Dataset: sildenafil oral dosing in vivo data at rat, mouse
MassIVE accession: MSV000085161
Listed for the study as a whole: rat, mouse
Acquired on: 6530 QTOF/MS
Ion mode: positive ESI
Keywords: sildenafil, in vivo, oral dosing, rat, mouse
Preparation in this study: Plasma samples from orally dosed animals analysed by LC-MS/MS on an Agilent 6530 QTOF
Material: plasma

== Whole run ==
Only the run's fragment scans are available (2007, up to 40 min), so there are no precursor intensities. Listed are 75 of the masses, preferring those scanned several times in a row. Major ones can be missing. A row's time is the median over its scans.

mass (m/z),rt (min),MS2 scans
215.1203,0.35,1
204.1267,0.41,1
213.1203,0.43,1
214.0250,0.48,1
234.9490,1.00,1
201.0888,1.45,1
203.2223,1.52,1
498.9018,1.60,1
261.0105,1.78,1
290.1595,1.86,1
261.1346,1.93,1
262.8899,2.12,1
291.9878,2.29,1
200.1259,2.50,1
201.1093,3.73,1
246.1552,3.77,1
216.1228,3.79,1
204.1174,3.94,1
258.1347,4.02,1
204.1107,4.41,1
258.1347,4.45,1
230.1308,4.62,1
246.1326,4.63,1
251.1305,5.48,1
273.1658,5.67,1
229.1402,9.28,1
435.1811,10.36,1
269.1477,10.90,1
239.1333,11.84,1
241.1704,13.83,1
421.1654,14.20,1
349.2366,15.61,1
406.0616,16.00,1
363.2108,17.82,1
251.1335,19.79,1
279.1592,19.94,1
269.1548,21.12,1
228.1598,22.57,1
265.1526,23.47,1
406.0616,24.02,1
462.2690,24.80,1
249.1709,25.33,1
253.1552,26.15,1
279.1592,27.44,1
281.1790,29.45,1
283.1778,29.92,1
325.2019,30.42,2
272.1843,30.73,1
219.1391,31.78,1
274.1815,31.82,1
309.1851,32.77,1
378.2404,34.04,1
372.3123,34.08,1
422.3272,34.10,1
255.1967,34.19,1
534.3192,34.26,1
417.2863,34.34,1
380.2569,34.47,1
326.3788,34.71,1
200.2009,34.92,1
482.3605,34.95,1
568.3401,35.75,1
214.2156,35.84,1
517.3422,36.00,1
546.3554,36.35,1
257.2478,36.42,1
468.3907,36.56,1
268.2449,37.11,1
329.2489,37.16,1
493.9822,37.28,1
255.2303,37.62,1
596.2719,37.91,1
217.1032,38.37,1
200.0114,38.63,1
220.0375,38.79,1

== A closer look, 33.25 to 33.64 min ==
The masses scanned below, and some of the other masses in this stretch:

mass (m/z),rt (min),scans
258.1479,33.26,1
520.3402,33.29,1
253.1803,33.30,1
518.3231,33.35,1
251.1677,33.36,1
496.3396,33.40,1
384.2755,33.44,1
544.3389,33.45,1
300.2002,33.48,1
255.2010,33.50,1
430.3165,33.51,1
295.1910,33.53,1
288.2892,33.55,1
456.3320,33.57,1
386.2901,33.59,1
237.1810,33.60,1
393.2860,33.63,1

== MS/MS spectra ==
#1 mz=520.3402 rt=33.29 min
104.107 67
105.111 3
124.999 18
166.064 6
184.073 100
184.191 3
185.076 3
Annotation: LPC 18:2, C26H50NO7P, [M+H]+; lysophosphatidylcholine by its class-specific fragments.
Peaks:
184.073 C5H15NO4P+
166.064 C12H8N+
104.107 C5H14NO+

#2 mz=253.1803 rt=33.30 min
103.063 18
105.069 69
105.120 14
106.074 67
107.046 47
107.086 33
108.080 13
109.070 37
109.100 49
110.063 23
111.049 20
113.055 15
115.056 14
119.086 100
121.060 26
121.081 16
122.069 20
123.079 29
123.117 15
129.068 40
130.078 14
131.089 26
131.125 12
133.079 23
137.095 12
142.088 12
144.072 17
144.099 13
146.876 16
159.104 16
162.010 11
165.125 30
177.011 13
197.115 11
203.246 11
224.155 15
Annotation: Composition C15H25O3+; not identified further. Some main peaks are unassigned, so the spectrum may be mixed.

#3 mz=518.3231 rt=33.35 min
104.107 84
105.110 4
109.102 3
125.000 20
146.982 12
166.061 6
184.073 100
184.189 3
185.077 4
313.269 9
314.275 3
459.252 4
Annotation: Ion C26H49NO7P+, likely [M+H]+ of C26H48NO7P; structure open. (p = 0.86). Class: Glycerophospholipids.
Peaks:
184.073 C5H15NO4P+
125.000 C2H6O4P+
104.107 C5H14NO+

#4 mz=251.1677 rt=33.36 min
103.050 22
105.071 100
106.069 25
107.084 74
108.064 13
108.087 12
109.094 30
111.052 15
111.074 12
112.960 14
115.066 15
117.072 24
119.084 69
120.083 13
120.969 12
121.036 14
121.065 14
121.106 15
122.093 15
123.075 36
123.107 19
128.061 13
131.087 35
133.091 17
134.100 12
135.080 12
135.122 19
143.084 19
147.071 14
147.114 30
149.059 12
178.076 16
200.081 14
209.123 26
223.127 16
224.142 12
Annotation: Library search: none. Formula: undetermined.

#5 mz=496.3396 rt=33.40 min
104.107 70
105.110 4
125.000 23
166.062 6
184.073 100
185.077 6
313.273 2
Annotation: Fragments are those of a lysophosphatidylcholine. Mass fits LPC 16:0, C24H50NO7P, as [M+H]+. Branching and the place of the chain on the backbone are not determined.
Peaks:
184.073 C5H15NO4P+
166.062 C5H13NO3P+
125.000 C2H6O4P+
104.107 C5H14NO+

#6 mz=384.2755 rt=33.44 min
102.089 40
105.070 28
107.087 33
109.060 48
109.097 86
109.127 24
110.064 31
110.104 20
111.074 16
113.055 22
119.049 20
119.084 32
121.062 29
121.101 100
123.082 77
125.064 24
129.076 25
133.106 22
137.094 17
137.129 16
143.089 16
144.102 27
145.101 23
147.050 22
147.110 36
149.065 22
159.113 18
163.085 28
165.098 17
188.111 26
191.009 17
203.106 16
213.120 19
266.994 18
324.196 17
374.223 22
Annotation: Ion formula probably C21H38NO5+. Some main peaks are unassigned, so the spectrum may be mixed.

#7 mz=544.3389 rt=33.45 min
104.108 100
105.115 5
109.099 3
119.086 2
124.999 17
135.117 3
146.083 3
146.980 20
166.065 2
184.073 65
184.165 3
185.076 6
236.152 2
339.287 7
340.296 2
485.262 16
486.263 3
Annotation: A weak lead: LPC 20:4, C28H50NO7P, [M+H]+. (p = 0.51).
Peaks:
184.073 C5H15NO4P+
124.999 C2H6O4P+
104.108 C5H14NO+

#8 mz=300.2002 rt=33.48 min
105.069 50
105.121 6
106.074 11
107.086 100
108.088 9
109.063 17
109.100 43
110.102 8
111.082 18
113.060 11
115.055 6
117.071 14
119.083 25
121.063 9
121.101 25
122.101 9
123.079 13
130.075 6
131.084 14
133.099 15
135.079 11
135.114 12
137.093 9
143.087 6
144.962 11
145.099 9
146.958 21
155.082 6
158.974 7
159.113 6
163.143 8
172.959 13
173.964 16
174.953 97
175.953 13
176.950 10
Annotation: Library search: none. Formula: undetermined. Fragments with one fitting formula: 159.113 C7H15N2O2+, 121.101 C9H13+, 107.086 C8H11+.

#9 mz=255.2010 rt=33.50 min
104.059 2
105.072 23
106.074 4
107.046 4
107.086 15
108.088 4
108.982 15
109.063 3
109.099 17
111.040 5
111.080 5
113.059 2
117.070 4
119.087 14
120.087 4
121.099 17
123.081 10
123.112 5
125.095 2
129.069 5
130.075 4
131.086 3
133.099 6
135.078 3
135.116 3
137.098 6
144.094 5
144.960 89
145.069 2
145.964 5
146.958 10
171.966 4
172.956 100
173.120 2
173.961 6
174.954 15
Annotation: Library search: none. Formula: undetermined.

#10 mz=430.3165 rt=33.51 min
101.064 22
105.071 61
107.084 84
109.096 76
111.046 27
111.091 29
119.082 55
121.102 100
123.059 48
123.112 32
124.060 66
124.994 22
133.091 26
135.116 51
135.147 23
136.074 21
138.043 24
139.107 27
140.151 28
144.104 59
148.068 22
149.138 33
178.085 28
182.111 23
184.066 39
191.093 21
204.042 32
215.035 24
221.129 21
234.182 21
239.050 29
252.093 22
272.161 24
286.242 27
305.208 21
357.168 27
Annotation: Ion formula probably C23H44NO6+. Some main peaks are unassigned, so the spectrum may be mixed.

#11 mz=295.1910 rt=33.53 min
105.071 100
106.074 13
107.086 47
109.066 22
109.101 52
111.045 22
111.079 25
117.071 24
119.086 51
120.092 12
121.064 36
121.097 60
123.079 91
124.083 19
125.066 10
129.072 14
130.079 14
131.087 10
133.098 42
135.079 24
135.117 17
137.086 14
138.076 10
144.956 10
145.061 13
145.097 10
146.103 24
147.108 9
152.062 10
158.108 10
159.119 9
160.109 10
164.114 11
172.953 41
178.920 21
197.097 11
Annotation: Ion C17H27O4+, likely [M+H]+ of C17H26O4; structure open.

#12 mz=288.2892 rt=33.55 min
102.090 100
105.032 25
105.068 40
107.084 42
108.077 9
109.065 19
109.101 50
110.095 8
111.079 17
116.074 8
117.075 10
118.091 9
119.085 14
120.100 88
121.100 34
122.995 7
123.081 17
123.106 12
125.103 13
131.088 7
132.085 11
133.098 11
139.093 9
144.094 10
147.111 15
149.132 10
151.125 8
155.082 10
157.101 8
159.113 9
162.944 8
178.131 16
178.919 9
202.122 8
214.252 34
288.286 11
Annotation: Ion formula probably C17H38NO2+.

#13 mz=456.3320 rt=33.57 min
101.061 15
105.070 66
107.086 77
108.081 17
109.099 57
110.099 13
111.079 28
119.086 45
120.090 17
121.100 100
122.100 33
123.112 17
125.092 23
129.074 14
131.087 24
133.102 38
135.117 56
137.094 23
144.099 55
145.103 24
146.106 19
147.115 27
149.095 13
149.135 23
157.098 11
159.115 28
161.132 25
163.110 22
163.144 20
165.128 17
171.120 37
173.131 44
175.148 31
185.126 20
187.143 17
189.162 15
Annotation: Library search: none. Formula: undetermined. Fragments with one fitting formula: 165.128 C11H17O+, 163.144 C7H19N2O2+, 161.132 C12H17+, 157.098 C7H13N2O2+, 135.117 C10H15+, 119.086 C9H11+, 108.081 C7H10N+, 107.086 C8H11+, 105.070 C8H9+.

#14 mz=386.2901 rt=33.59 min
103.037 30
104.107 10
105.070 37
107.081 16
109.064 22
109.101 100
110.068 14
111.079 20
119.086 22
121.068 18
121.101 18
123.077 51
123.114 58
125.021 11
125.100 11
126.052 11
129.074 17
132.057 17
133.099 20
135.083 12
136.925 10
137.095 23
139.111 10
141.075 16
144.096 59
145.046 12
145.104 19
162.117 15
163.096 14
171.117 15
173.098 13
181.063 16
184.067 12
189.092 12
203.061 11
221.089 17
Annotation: Composition C21H40NO5+; not identified further. Some main peaks are unassigned, so the spectrum may be mixed.

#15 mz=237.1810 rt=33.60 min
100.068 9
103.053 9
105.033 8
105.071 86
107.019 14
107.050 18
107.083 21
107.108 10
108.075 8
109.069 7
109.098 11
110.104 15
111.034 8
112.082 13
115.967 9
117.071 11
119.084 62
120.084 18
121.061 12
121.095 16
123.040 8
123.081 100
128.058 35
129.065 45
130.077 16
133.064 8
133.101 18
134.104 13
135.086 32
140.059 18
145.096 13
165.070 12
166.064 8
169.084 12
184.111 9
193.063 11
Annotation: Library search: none. Formula: undetermined.

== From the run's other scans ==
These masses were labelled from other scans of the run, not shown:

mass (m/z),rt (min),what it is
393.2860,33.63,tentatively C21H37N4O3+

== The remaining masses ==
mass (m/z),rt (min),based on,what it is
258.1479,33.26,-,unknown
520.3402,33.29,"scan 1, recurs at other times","LPC 18:2, C26H50NO7P [M+H]+ (perhaps background, or a peak's tail)"
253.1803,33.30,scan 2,probably C15H25O3+ (the spectrum may be mixed)
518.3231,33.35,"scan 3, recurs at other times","probably C26H48NO7P [M+H]+ (perhaps background, or a peak's tail)"
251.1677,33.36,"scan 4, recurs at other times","unknown (perhaps background, or a peak's tail)"
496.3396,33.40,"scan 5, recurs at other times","LPC 16:0, C24H50NO7P [M+H]+ (perhaps background, or a peak's tail)"
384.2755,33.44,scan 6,tentatively C21H38NO5+ (the spectrum may be mixed)
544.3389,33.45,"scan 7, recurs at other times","tentatively LPC 20:4, C28H50NO7P [M+H]+ (perhaps background, or a peak's tail)"
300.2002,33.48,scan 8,unknown
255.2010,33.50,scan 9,unknown
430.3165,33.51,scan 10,tentatively C23H44NO6+ (the spectrum may be mixed)
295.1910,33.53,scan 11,probably C17H26O4 [M+H]+
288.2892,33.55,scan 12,tentatively C17H38NO2+
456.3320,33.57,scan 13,unknown
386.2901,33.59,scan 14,probably C21H40NO5+ (the spectrum may be mixed)
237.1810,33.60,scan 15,unknown